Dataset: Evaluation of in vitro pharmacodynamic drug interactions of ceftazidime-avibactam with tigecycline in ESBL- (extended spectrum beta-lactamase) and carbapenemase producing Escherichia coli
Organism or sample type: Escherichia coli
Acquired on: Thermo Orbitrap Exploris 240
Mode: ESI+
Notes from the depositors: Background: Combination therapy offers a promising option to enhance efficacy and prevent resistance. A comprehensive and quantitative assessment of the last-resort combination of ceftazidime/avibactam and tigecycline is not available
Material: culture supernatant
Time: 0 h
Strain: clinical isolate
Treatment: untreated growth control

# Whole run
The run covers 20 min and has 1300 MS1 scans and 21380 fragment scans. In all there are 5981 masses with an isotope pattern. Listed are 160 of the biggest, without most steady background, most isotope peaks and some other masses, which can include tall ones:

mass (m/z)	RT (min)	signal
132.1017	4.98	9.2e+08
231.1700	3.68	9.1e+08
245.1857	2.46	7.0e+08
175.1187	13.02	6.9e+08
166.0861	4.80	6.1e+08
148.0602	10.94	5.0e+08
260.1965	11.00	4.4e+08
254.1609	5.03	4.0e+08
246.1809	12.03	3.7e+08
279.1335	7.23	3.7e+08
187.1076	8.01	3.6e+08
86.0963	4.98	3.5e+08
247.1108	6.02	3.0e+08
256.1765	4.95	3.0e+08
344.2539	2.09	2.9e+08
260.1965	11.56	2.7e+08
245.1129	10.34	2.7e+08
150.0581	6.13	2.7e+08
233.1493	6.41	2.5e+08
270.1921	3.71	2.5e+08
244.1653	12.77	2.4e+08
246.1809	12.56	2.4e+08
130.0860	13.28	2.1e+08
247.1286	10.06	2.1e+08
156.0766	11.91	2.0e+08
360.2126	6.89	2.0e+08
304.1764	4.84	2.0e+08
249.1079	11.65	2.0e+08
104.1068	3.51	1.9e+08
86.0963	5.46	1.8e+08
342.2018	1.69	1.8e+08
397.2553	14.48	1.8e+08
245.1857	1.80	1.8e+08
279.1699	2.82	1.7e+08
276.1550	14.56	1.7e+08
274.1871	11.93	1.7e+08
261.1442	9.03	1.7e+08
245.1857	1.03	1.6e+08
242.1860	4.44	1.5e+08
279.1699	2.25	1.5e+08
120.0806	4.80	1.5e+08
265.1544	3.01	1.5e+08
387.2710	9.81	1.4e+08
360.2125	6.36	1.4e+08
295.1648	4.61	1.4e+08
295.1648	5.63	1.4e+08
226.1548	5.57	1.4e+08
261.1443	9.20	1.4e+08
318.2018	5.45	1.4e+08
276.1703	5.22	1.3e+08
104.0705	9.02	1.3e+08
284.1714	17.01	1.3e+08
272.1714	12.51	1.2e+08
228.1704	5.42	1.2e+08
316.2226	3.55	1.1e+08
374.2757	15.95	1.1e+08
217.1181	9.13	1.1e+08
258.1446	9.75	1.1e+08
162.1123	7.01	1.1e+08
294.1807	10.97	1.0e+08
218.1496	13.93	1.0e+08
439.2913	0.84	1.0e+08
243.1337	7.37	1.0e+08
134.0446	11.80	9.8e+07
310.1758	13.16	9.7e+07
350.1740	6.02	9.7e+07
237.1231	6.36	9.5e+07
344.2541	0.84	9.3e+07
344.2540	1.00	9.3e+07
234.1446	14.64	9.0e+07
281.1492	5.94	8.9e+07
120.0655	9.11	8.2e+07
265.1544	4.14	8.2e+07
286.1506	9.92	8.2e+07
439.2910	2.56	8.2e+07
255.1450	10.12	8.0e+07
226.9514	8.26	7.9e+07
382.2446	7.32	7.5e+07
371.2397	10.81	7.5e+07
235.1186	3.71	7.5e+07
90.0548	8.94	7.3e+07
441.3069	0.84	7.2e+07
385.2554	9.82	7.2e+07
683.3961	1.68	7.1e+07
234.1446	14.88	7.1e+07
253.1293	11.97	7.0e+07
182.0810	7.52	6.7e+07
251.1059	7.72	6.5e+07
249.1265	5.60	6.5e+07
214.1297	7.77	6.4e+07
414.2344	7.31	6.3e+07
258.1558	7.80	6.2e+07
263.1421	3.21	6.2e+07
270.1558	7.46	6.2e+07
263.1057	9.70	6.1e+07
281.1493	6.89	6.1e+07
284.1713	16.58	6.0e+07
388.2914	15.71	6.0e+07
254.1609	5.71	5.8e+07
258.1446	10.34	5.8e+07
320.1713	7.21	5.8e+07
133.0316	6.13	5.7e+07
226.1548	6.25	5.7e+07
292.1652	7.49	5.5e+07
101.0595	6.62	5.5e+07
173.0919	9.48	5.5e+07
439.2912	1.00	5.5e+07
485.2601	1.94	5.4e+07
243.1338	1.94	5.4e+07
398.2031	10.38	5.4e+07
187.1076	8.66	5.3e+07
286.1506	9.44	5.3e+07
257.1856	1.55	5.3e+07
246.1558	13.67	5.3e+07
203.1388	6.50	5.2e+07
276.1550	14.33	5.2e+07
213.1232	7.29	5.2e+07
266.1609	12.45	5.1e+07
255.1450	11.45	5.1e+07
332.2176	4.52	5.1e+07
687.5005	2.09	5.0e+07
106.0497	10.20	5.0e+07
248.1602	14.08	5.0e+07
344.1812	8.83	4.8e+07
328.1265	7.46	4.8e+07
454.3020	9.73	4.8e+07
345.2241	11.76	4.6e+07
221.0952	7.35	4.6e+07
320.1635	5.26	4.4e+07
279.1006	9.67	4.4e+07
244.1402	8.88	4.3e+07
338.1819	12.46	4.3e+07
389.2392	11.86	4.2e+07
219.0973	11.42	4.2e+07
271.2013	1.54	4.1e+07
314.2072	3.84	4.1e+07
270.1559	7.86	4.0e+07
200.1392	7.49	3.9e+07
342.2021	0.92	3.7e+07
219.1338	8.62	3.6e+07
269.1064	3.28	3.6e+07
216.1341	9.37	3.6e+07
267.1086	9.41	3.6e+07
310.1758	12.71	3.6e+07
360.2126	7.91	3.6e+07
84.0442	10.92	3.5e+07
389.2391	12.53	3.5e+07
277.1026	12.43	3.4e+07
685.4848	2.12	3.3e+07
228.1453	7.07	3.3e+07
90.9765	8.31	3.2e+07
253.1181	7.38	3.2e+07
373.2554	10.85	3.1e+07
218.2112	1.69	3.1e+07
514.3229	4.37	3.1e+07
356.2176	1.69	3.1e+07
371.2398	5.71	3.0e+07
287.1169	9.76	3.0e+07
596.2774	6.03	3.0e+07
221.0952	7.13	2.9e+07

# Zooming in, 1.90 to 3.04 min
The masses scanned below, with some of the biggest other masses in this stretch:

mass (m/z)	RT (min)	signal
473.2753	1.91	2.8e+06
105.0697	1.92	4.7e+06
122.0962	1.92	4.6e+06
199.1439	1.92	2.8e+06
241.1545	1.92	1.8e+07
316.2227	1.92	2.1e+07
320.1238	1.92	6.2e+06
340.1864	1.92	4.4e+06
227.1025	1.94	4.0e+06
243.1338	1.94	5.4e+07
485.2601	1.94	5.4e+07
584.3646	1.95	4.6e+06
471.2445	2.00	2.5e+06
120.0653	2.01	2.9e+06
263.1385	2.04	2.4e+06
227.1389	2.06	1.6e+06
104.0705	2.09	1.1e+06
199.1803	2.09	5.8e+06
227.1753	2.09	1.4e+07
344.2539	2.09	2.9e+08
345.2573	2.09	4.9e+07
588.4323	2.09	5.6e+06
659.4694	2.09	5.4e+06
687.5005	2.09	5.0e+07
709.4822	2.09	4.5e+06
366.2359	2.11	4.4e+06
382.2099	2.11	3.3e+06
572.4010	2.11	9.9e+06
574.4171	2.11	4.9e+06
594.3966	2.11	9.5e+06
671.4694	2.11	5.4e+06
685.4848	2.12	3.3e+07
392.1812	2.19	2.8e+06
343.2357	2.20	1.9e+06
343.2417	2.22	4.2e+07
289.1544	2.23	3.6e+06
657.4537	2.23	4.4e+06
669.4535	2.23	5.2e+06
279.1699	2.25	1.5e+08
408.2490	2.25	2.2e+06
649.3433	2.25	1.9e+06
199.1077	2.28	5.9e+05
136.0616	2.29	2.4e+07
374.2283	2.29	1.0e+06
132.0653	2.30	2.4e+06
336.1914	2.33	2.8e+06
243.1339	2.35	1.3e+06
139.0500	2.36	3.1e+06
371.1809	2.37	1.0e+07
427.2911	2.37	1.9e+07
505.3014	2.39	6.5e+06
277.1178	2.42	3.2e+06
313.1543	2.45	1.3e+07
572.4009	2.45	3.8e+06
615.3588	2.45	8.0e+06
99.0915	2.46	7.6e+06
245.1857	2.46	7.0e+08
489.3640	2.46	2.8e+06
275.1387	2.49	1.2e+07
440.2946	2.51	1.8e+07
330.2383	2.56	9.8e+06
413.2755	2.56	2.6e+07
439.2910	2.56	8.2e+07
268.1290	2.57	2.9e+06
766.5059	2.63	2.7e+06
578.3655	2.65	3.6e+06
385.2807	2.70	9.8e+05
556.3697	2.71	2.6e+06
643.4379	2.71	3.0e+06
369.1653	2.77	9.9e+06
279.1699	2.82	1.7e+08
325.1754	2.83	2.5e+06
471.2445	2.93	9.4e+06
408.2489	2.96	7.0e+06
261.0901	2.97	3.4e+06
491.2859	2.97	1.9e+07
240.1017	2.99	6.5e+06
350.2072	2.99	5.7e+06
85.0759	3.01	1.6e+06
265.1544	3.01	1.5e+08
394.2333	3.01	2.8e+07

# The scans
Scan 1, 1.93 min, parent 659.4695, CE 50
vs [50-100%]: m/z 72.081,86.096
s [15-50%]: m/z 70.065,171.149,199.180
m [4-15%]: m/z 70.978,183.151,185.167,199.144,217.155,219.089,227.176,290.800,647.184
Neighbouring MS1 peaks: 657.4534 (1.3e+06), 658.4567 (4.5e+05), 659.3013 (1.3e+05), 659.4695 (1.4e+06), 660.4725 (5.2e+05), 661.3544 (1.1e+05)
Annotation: Tentative composition C32H63N6O8+. Estimated probability 0.84.
Assigned peaks:
  m/z 70.065 C4H8N+
  m/z 72.081 C4H10N+
  m/z 86.096 C5H12N+
  m/z 171.149 C9H19N2O+
  m/z 199.144 C10H19N2O2+
  m/z 199.180 C11H23N2O+
  m/z 217.155 C10H21N2O3+
  m/z 227.176 C12H23N2O2+
Candidates for C16H31N3O4 [2M+H]+, with the chance of each:
  Val-Leu-Val, CC(C)CC(NC(=O)C(N)C(C)C)C(=O)NC(C(=O)O)C(C)C (0.18)
  Val-Val-Ile, CCC(C)C(NC(=O)C(NC(=O)C(N)C(C)C)C(C)C)C(=O)O (0.08)
  Val-Ile-Val, CCC(C)C(NC(=O)C(N)C(C)C)C(=O)NC(C(=O)O)C(C)C (0.05)
  Val-Val-Leu, CC(C)CC(NC(=O)C(NC(=O)C(N)C(C)C)C(C)C)C(=O)O (0.04)
  not listed (0.65)

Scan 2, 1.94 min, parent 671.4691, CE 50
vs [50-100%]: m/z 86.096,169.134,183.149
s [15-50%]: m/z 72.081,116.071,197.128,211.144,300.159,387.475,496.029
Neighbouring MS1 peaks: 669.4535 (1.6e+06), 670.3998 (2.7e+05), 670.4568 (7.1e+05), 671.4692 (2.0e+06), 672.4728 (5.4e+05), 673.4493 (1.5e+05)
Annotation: Small ions: 169.134 C9H17N2O+, 116.071 C5H10NO2+, 86.096 C5H12N+, 72.081 C4H10N+. Tentative formulas, best first: C33H63N6O8+ 0.35.

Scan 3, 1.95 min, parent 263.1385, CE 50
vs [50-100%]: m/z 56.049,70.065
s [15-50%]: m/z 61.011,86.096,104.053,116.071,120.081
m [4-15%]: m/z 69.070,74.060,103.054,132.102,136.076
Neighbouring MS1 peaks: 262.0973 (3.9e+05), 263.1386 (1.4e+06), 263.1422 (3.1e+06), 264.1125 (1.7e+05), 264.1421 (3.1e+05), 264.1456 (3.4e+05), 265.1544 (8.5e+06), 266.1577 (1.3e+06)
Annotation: Ion C14H19N2O3+, likely [M+H]+ of C14H18N2O3; structure open. This scan alone may not settle the call. Estimated probability 0.83. The spectrum may be mixed.
Assigned peaks:
  m/z 56.049 C3H6N+
  m/z 69.070 C5H9+
  m/z 70.065 C4H8N+
  m/z 74.060 C3H8NO+
  m/z 86.096 C5H12N+
  m/z 103.054 C8H7+
  m/z 116.071 C5H10NO2+
  m/z 120.081 C8H10N+
  m/z 132.102 C6H14NO2+
  m/z 136.076 C8H10NO+
Candidates for C14H18N2O3 [M+H]+, with the chance of each:
  Prolylyphenylalanine, O=C(O)C(Cc1ccccc1)NC(=O)C1CCCN1 (0.24)
  not listed (0.76)

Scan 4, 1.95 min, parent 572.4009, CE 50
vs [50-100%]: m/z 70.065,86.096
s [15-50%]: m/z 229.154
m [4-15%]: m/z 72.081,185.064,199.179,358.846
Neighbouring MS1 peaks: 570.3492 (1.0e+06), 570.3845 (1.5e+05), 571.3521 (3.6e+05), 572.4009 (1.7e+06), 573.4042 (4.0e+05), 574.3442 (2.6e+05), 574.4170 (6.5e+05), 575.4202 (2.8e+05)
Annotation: Tentative composition C28H54N5O7+. This spectrum alone may not be enough to confirm it. Estimated probability 0.78.
Assigned peaks:
  m/z 70.065 C4H8N+
  m/z 72.081 C4H10N+
  m/z 86.096 C5H12N+
  m/z 199.179 C11H23N2O+
  m/z 229.154 C11H21N2O3+

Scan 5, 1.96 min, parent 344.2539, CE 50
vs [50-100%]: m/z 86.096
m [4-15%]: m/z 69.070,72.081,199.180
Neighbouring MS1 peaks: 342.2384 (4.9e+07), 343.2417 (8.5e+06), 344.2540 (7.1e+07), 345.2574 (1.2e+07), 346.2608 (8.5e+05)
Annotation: Ion C17H34N3O4+, likely [M+H]+ of C17H33N3O4; structure open. Estimated probability 0.98.
Assigned peaks:
  m/z 69.070 C5H9+
  m/z 72.081 C4H10N+
  m/z 86.096 C5H12N+
  m/z 199.180 C11H23N2O+
Candidates for C17H33N3O4 [M+H]+, with the chance of each:
  Ile-Ile-Val, CCC(C)C(N)C(=O)NC(C(=O)NC(C(=O)O)C(C)C)C(C)CC (0.18)
  Leu-Ile-Val, CCC(C)C(NC(=O)C(N)CC(C)C)C(=O)NC(C(=O)O)C(C)C (0.07)
  Ile-Leu-Val, CCC(C)C(N)C(=O)NC(CC(C)C)C(=O)NC(C(=O)O)C(C)C (0.07)
  Leu-Leu-Val, CC(C)CC(N)C(=O)NC(CC(C)C)C(=O)NC(C(=O)O)C(C)C (0.05)
  not listed (0.63)

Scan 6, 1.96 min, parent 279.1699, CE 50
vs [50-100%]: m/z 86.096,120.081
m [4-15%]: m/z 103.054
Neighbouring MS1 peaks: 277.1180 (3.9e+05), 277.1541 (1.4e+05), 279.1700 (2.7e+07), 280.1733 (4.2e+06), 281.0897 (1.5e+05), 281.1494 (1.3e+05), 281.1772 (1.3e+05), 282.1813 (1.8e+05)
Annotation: Tentatively H-Phe-Leu-OH, CC(C)CC(NC(=O)C(N)Cc1ccccc1)C(=O)O or a related isomer (C15H22N2O3, [M+H]+). Estimated probability 0.55. Class: Carboxylic acids and derivatives.
Assigned peaks:
  m/z 86.096 C5H12N+
  m/z 103.054 C8H7+
  m/z 120.081 C8H10N+

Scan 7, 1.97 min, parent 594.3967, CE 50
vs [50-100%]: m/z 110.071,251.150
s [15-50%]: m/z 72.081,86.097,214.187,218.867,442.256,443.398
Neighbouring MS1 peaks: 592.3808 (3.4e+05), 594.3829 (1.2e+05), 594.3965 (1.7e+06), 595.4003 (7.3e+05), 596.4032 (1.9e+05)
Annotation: Tentative composition C29H52N7O6+. Estimated probability 0.63.
Assigned peaks:
  m/z 72.081 C4H10N+
  m/z 86.097 C5H12N+
  m/z 110.071 C5H8N3+
  m/z 251.150 C12H19N4O2+
  m/z 443.398 C27H49N5+•
Candidates for C29H51N7O6 [M+H]+, with the chance of each:
  CC(C)CC(N)C(=O)NC(Cc1cnc[nH]1)C(=O)NC(CC(C)C)C(=O)NC(C(=O)NC(CC(C)C)C(=O)O)C(C)C (in silico) (0.12)
  not listed (0.88)

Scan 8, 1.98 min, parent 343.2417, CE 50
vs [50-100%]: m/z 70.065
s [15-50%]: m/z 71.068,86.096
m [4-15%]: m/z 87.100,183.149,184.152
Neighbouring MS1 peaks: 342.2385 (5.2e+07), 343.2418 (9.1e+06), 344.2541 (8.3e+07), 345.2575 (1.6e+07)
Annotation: Tentatively diprotin A, CCC(C)C(N)C(=O)N1CCCC1C(=O)NC(C(=O)O)C(C)CC or a related isomer (C17H31N3O4, [M+H]+). What was isolated is the M+1 isotope of that ion. Estimated probability 0.57.

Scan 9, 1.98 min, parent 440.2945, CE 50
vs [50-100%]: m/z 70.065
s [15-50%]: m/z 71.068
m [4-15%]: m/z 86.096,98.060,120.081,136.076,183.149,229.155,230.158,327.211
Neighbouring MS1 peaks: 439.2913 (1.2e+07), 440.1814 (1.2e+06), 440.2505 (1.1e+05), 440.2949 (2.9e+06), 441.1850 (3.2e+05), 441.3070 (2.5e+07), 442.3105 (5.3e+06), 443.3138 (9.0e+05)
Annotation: Ion C22H39N4O5+, likely [M+H]+ of C22H38N4O5; structure open. Estimated probability 0.93. Class: Polypeptides. What was isolated is the M+1 isotope of that ion.

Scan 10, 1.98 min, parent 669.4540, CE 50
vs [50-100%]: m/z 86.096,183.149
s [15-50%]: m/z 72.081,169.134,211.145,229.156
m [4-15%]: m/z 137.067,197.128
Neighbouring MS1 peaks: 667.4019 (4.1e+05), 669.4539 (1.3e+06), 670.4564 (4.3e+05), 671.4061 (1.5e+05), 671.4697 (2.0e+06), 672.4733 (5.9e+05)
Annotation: Tentative composition C33H61N6O8+. Estimated probability 0.72.
Assigned peaks:
  m/z 72.081 C4H10N+
  m/z 86.096 C5H12N+
  m/z 169.134 C9H17N2O+
  m/z 183.149 C10H19N2O+
  m/z 197.128 C10H17N2O2+
  m/z 211.145 C11H19N2O2+

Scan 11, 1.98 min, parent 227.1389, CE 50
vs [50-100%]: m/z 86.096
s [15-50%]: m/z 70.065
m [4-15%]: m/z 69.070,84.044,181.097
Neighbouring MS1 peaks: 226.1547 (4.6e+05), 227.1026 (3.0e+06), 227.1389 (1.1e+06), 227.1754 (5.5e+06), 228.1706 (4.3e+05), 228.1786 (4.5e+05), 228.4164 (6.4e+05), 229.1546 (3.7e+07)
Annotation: Ion C11H19N2O3+, likely [M+H]+ of C11H18N2O3; structure open. Estimated probability 0.88. Class: Carboxylic acids and derivatives. The spectrum may be mixed.
Assigned peaks:
  m/z 69.070 C5H9+
  m/z 70.065 C4H8N+
  m/z 84.044 C4H6NO+
  m/z 86.096 C5H12N+
  m/z 181.097 C9H13N2O2+
Candidates for C11H18N2O3 [M+H]+, with the chance of each:
  CCC(C)C1NC(=O)C2C(O)CCN2C1=O (0.08)
  CCC(C)C1NC(=O)C2CCC(O)N2C1=O (0.05)
  cyclo(2-Hydroxy-Pro-Leu), CC(C)CC1NC(=O)C2(O)CCCN2C1=O (0.04)
  Staphyloamide A, CCC(C)C1NC(=O)C2(O)CCCN2C1=O (0.04)
  CC(C)CC1NC(=O)C2C(O)CCN2C1=O (0.03)
  not listed (0.76)

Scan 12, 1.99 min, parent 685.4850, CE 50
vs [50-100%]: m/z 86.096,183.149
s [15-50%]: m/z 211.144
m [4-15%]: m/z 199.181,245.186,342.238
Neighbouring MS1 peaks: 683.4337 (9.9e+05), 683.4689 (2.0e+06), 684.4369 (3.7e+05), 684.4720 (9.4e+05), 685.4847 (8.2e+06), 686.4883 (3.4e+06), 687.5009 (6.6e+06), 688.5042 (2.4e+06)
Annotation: Small ions: 86.096 C5H12N+.

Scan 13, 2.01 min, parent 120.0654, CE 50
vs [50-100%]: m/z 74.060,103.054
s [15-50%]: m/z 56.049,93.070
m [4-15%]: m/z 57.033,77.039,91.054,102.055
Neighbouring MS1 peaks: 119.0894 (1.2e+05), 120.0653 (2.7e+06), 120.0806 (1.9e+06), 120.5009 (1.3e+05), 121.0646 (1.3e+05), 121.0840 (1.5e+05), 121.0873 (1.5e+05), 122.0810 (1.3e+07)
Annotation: Ion formula C4H10NO3+; adduct and structure open.

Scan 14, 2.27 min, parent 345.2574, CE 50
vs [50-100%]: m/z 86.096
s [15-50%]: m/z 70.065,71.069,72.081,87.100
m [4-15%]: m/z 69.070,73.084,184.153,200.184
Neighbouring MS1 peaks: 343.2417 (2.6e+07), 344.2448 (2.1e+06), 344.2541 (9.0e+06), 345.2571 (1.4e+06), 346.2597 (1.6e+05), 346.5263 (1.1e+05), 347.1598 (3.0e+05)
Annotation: Tentatively Leu-Ile-Val, CCC(C)C(NC(=O)C(N)CC(C)C)C(=O)NC(C(=O)O)C(C)C or a related isomer (C17H33N3O4, [M+H]+). What was isolated is the M+1 isotope of that ion. Estimated probability 0.51.

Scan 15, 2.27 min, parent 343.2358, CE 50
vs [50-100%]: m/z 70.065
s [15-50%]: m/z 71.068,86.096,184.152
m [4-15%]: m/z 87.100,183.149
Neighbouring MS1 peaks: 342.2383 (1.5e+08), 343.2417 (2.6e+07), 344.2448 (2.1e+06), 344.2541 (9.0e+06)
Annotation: Small ions: 86.096 C5H12N+, 70.065 C4H8N+. The spectrum may be mixed.

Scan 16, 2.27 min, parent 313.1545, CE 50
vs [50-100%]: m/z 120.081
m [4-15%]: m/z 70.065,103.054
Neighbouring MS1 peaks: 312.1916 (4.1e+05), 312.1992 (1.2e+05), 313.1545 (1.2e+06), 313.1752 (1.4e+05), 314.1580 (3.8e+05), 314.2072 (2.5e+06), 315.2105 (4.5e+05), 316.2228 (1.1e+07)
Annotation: Likely Phe-Phe, NC(Cc1ccccc1)C(=O)NC(Cc1ccccc1)C(=O)O or a close isomer (C18H20N2O3, [M+H]+). Estimated probability 0.82. Class: Carboxylic acids and derivatives.
Assigned peaks:
  m/z 70.065 C4H8N+
  m/z 103.054 C8H7+
  m/z 120.081 C8H10N+

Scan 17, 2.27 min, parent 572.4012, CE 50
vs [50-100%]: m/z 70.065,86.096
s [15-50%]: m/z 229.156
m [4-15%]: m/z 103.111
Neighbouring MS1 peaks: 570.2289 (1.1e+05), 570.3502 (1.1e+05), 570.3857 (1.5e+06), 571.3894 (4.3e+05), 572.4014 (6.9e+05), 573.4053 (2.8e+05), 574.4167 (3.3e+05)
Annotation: Tentative composition C28H54N5O7+. This scan alone may not settle the call. Estimated probability 0.80.
Assigned peaks:
  m/z 70.065 C4H8N+
  m/z 86.096 C5H12N+
  m/z 103.111 C6H15O+
  m/z 229.156 C14H19N3+•

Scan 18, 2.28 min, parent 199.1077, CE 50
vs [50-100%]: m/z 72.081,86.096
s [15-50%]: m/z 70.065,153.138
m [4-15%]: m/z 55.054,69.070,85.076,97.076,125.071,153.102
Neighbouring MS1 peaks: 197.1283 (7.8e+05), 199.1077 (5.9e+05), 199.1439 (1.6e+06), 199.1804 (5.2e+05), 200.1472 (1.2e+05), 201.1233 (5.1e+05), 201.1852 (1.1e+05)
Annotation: Ion C9H15N2O3+, likely [M+H]+ of C9H14N2O3; structure open. Estimated probability 0.85. The spectrum may be mixed.
Assigned peaks:
  m/z 55.054 C4H7+
  m/z 69.070 C5H9+
  m/z 70.065 C4H8N+
  m/z 72.081 C4H10N+
  m/z 85.076 C4H9N2+
  m/z 86.096 C5H12N+
  m/z 97.076 C5H9N2+
  m/z 125.071 C6H9N2O+
  m/z 153.102 C8H13N2O+

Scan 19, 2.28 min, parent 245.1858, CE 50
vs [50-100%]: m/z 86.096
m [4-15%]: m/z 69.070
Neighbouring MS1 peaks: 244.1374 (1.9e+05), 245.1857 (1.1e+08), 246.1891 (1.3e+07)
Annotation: Ion C12H25N2O3+, likely [M+H]+ of C12H24N2O3; structure open. Estimated probability 1.00.
Assigned peaks:
  m/z 69.070 C5H9+
  m/z 86.096 C5H12N+
Candidates for C12H24N2O3 [M+H]+, with the chance of each:
  Isoleucylisoleucine, CCC(C)C(N)C(=O)NC(C(=O)O)C(C)CC (0.06)
  Leucylleucine, CC(C)CC(N)C(=O)NC(CC(C)C)C(=O)O (0.05)
  H-Leu-Ile-OH, CCC(C)C(NC(=O)C(N)CC(C)C)C(=O)O (0.05)
  H-Ile-Leu-OH, CCC(C)C(N)C(=O)NC(CC(C)C)C(=O)O (0.04)
  not listed (0.80)

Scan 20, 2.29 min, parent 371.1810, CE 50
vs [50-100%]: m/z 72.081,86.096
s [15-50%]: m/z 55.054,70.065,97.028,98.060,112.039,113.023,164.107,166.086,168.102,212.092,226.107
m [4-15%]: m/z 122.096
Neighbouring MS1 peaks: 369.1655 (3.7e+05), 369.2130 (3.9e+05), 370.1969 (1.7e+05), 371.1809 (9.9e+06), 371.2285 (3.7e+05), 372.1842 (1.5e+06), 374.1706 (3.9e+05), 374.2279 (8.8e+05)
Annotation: Ion C17H27N2O7+, likely [M+H]+ of C17H26N2O7; structure open. Estimated probability 0.75.
Assigned peaks:
  m/z 55.054 C4H7+
  m/z 70.065 C4H8N+
  m/z 72.081 C4H10N+
  m/z 86.096 C5H12N+
  m/z 97.028 C5H5O2+
  m/z 98.060 C5H8NO+
  m/z 112.039 C5H6NO2+
  m/z 113.023 C5H5O3+
  m/z 122.096 C8H12N+
  m/z 164.107 C10H14NO+
  m/z 166.086 C9H12NO2+
  m/z 168.102 C9H14NO2+
  m/z 212.092 C10H14NO4+
  m/z 226.107 C11H16NO4+

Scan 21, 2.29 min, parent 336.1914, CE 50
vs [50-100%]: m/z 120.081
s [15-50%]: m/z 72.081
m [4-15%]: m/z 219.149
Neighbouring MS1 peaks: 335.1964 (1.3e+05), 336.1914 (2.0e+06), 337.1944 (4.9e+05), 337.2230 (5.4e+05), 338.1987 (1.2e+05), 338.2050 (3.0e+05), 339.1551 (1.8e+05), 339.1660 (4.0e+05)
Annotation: Ion C17H26N3O4+, likely [M+H]+ of C17H25N3O4; structure open. Estimated probability 1.00.
Assigned peaks:
  m/z 72.081 C4H10N+
  m/z 120.081 C8H10N+
  m/z 219.149 C13H19N2O+

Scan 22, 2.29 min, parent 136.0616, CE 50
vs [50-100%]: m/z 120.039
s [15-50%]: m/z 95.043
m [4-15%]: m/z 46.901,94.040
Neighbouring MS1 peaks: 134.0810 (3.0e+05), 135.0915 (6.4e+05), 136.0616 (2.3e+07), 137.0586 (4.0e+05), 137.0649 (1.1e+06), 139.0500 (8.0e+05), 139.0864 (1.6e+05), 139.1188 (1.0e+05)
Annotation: Tentative composition C5H6N5+. Much of the strong signal is not assigned to this ion.

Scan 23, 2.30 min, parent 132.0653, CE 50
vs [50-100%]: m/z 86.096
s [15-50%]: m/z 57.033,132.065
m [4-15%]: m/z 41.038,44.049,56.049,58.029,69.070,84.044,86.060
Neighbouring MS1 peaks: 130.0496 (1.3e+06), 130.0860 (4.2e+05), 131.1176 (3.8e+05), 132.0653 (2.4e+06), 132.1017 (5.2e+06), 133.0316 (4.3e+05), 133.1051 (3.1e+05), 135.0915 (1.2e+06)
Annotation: Ion formula C5H10NO3+; adduct and structure open. Much of the strong signal is not assigned to this ion. The spectrum may be mixed.

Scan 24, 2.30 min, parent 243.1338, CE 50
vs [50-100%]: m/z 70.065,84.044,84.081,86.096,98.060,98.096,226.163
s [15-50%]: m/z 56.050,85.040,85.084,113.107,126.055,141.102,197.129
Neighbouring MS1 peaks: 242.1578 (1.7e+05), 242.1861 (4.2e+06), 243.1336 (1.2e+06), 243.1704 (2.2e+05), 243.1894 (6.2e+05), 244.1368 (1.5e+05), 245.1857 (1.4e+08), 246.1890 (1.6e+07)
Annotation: Ion C11H19N2O4+, likely [M+H]+ of C11H18N2O4; structure open. Estimated probability 0.75. Class: Carboxylic acids and derivatives.
Assigned peaks:
  m/z 56.050 C3H6N+
  m/z 70.065 C4H8N+
  m/z 84.044 C4H6NO+
  m/z 84.081 C5H10N+
  m/z 85.040 C3H5N2O+
  m/z 86.096 C5H12N+
  m/z 98.060 C5H8NO+
  m/z 98.096 C6H12N+
  m/z 113.107 C6H13N2+
  m/z 126.055 C6H8NO2+
  m/z 141.102 C7H13N2O+
  m/z 197.129 C10H17N2O2+

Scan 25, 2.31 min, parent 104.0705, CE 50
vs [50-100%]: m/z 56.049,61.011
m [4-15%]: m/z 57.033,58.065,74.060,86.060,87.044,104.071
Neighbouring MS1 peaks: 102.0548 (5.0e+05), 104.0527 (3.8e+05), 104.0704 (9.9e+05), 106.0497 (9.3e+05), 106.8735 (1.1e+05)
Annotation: Ion C4H10NO2+, likely [M+H]+ of C4H9NO2; structure open. Estimated probability 0.86.
Assigned peaks:
  m/z 56.049 C3H6N+
  m/z 57.033 C3H5O+
  m/z 58.065 C3H8N+
  m/z 74.060 C3H8NO+
  m/z 86.060 C4H8NO+
  m/z 87.044 C4H7O2+
  m/z 104.071 C4H10NO2+ precursor
Candidates for C4H9NO2 [M+H]+, with the chance of each:
  (3-aminooxetan-3-yl)methanol, NC1(CO)COC1 (0.11)
  not listed (0.89)

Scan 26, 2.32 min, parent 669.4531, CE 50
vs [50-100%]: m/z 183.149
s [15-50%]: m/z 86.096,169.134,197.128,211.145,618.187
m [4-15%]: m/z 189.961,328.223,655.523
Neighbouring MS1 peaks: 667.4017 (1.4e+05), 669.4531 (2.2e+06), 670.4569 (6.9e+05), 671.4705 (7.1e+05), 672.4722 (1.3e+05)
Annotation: Ion C33H61N6O8+, likely [M+H]+ of C33H60N6O8; structure open. Estimated probability 0.71.
Assigned peaks:
  m/z 86.096 C5H12N+
  m/z 169.134 C9H17N2O+
  m/z 183.149 C10H19N2O+
  m/z 189.961 C4NO8+
  m/z 197.128 C10H17N2O2+
  m/z 211.145 C11H19N2O2+
  m/z 328.223 C16H30N3O4+

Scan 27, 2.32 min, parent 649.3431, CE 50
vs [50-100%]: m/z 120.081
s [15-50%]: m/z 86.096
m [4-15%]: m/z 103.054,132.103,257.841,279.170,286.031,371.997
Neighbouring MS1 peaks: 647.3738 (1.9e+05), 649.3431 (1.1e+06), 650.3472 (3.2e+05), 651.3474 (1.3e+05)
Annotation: Small ions: 120.081 C8H10N+, 103.054 C8H7+, 86.096 C5H12N+.

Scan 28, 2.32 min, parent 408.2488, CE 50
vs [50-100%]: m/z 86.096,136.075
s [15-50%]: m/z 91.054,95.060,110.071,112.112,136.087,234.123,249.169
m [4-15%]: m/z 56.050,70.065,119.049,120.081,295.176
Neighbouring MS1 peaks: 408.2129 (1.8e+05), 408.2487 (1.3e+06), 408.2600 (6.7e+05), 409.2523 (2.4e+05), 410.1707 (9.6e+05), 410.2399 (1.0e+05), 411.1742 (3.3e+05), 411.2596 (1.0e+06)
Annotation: Ion C21H34N3O5+, likely [M+H]+ of C21H33N3O5; structure open. Estimated probability 0.96.
Assigned peaks:
  m/z 56.050 C3H6N+
  m/z 70.065 C4H8N+
  m/z 86.096 C5H12N+
  m/z 91.054 C7H7+
  m/z 95.060 C5H7N2+
  m/z 110.071 C5H8N3+
  m/z 112.112 C7H14N+
  m/z 119.049 C8H7O+
  m/z 120.081 C8H10N+
  m/z 136.075 C8H10NO+
  m/z 136.087 C7H10N3+
  m/z 234.123 C12H16N3O2+
  m/z 249.169 C12H25O5+
Candidates for C21H33N3O5 [M+H]+, with the chance of each:
  Tyr-Leu-Leu, CC(C)CC(NC(=O)C(CC(C)C)NC(=O)C(N)Cc1ccc(O)cc1)C(=O)O (0.19)
  Neurotensin 11-13, CCC(C)C(NC(=O)C(N)Cc1ccc(O)cc1)C(=O)NC(CC(C)C)C(=O)O (0.12)
  Tyr-Leu-Ile, CCC(C)C(NC(=O)C(CC(C)C)NC(=O)C(N)Cc1ccc(O)cc1)C(=O)O (0.05)
  not listed (0.64)

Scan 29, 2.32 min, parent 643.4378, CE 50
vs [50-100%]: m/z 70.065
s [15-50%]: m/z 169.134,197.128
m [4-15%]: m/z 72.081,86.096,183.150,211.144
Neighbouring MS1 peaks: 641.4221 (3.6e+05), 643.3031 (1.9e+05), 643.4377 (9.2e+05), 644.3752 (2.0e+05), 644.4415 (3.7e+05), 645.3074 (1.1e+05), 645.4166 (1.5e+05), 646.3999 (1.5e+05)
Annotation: Tentative composition C31H59N6O8+. Estimated probability 0.57.
Assigned peaks:
  m/z 70.065 C4H8N+
  m/z 72.081 C4H10N+
  m/z 86.096 C5H12N+
  m/z 169.134 C9H17N2O+
  m/z 183.150 C10H19N2O+
  m/z 197.128 C10H17N2O2+
  m/z 211.144 C11H19N2O2+

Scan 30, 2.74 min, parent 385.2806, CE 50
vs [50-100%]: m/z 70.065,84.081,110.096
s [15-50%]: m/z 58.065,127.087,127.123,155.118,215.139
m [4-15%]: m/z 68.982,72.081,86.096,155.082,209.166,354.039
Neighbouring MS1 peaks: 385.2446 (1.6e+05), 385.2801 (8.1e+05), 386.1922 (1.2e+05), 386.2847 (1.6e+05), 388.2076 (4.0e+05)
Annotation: Tentative composition C19H37N4O4+. Estimated probability 0.53.
Assigned peaks:
  m/z 58.065 C3H8N+
  m/z 70.065 C4H8N+
  m/z 72.081 C4H10N+
  m/z 84.081 C5H10N+
  m/z 86.096 C5H12N+
  m/z 110.096 C7H12N+
  m/z 127.087 C6H11N2O+
  m/z 127.123 C7H15N2+
  m/z 155.082 C7H11N2O2+
  m/z 155.118 C8H15N2O+
  m/z 215.139 C10H19N2O3+

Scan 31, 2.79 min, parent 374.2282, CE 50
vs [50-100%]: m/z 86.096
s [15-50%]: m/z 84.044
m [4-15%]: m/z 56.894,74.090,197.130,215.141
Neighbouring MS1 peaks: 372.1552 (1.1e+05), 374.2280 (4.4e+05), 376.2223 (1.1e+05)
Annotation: Ion C17H32N3O6+, likely [M+H]+ of C17H31N3O6; structure open. Estimated probability 0.98.
Assigned peaks:
  m/z 84.044 C4H6NO+
  m/z 86.096 C5H12N+
Candidates for C17H31N3O6 [M+H]+, with the chance of each:
  Ile-Ile-Glu, CCC(C)C(N)C(=O)NC(C(=O)NC(CCC(=O)O)C(=O)O)C(C)CC (0.05)
  Ile-Leu-Glu, CCC(C)C(N)C(=O)NC(CC(C)C)C(=O)NC(CCC(=O)O)C(=O)O (0.05)
  Leu-Leu-Glu, CC(C)CC(N)C(=O)NC(CC(C)C)C(=O)NC(CCC(=O)O)C(=O)O (0.04)
  not listed (0.86)

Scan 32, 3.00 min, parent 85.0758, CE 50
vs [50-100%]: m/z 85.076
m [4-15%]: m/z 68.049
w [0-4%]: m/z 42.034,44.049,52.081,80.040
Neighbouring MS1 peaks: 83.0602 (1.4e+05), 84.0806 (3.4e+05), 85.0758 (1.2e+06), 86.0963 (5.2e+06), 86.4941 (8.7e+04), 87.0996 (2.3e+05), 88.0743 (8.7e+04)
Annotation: Ion formula C4H9N2+; adduct and structure open. Estimated probability 1.00.
Assigned peaks:
  m/z 42.034 C2H4N+
  m/z 44.049 C2H6N+
  m/z 68.049 C4H6N+
  m/z 85.076 C4H9N2+ precursor

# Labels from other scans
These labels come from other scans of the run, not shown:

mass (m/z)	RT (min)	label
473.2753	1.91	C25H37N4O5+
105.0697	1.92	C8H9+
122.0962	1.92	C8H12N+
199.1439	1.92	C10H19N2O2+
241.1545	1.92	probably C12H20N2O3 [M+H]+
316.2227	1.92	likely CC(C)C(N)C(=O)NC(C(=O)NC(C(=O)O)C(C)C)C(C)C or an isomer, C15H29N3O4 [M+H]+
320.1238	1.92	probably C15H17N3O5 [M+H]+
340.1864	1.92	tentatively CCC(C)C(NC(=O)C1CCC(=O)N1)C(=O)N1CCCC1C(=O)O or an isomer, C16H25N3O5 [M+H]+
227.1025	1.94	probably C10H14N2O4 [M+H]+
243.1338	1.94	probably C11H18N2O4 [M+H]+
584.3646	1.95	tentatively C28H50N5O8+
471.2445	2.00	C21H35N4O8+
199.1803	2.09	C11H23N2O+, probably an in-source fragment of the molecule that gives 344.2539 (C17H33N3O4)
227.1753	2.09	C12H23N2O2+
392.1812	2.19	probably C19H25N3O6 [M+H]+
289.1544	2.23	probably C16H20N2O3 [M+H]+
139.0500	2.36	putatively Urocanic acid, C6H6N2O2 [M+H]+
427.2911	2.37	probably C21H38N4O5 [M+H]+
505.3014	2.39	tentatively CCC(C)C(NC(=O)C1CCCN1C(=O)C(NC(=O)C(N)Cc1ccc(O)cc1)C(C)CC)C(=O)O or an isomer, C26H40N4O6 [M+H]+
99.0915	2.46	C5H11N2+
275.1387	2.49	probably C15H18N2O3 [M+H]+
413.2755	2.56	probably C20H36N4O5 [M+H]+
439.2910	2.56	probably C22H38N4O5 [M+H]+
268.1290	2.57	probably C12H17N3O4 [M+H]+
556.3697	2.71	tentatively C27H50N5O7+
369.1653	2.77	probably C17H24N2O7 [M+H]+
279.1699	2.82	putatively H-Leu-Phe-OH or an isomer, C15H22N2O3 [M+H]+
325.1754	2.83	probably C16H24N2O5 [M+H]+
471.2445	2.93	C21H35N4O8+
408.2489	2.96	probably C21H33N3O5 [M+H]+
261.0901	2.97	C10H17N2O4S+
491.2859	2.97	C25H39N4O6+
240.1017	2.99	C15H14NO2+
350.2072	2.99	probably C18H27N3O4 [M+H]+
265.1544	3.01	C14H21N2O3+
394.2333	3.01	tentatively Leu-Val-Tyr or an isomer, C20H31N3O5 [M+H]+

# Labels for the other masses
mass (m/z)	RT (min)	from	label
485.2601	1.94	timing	probably [2M+H]+ of the molecule that gives 243.1338 (C11H18N2O4)
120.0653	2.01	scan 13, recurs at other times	probably C4H10NO3+ (perhaps background, or a peak's tail)
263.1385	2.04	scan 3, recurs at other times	probably C14H18N2O3 [M+H]+ (the spectrum may be mixed) (perhaps background, or a peak's tail)
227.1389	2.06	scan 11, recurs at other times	probably C11H18N2O3 [M+H]+ (the spectrum may be mixed) (perhaps background, or a peak's tail)
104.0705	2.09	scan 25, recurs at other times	probably C4H9NO2 [M+H]+ (perhaps background, or a peak's tail)
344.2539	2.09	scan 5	probably C17H33N3O4 [M+H]+
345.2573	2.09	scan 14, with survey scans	probably an isotope peak of 344.2539
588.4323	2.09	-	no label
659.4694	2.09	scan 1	tentatively C32H63N6O8+
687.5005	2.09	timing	probably [2M+H]+ of the molecule that gives 344.2539 (C17H33N3O4)
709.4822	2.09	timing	probably [2M+Na]+ of the molecule that gives 344.2539 (C17H33N3O4)
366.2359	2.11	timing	probably [M+Na]+ of the molecule that gives 344.2539 (C17H33N3O4)
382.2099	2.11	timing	probably [M+K]+ of the molecule that gives 344.2539 (C17H33N3O4)
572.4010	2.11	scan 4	tentatively C28H54N5O7+
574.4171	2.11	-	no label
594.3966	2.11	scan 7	tentatively C29H52N7O6+
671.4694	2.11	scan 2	no label
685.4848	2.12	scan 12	no label
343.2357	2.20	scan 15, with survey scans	probably an isotope peak of 342.2383
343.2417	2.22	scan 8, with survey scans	probably an isotope peak of 342.2383
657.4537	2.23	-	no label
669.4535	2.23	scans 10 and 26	probably C33H60N6O8 [M+H]+
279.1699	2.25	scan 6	tentatively H-Phe-Leu-OH or an isomer, C15H22N2O3 [M+H]+
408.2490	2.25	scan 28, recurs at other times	probably C21H33N3O5 [M+H]+ (perhaps background, or a peak's tail)
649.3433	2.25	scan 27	no label
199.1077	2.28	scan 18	probably C9H14N2O3 [M+H]+ (the spectrum may be mixed)
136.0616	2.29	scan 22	tentatively C5H6N5+ (the spectrum may be mixed)
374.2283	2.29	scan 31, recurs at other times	probably C17H31N3O6 [M+H]+ (perhaps background, or a peak's tail)
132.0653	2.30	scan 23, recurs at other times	probably C5H10NO3+ (the spectrum may be mixed) (perhaps background, or a peak's tail)
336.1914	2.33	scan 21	probably C17H25N3O4 [M+H]+
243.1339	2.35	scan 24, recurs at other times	probably C11H18N2O4 [M+H]+ (perhaps background, or a peak's tail)
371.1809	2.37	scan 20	probably C17H26N2O7 [M+H]+
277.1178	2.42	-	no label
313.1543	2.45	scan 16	likely Phe-Phe or an isomer, C18H20N2O3 [M+H]+
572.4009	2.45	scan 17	tentatively C28H54N5O7+
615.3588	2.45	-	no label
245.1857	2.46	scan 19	probably C12H24N2O3 [M+H]+
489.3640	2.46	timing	probably [2M+H]+ of the molecule that gives 245.1857 (C12H24N2O3)
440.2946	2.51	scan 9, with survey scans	probably an isotope peak of 439.2910
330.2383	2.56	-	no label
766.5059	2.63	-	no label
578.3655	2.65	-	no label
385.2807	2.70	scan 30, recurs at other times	tentatively C19H37N4O4+ (perhaps background, or a peak's tail)
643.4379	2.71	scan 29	tentatively C31H59N6O8+
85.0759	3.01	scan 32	C4H9N2+

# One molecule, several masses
- At 1.94 min, 2 masses probably come from one molecule, C11H18N2O4: 243.1338 [M+H]+ and 485.2601 [2M+H]+.
- At 2.09 min, 6 masses probably come from one molecule, C17H33N3O4: 344.2539 [M+H]+, 366.2359 [M+Na]+, 382.2099 [M+K]+, 687.5005 [2M+H]+, 709.4822 [2M+Na]+ and 199.1803 fragment.
- At 2.46 min, 2 masses probably come from one molecule, C12H24N2O3: 245.1857 [M+H]+ and 489.3640 [2M+H]+.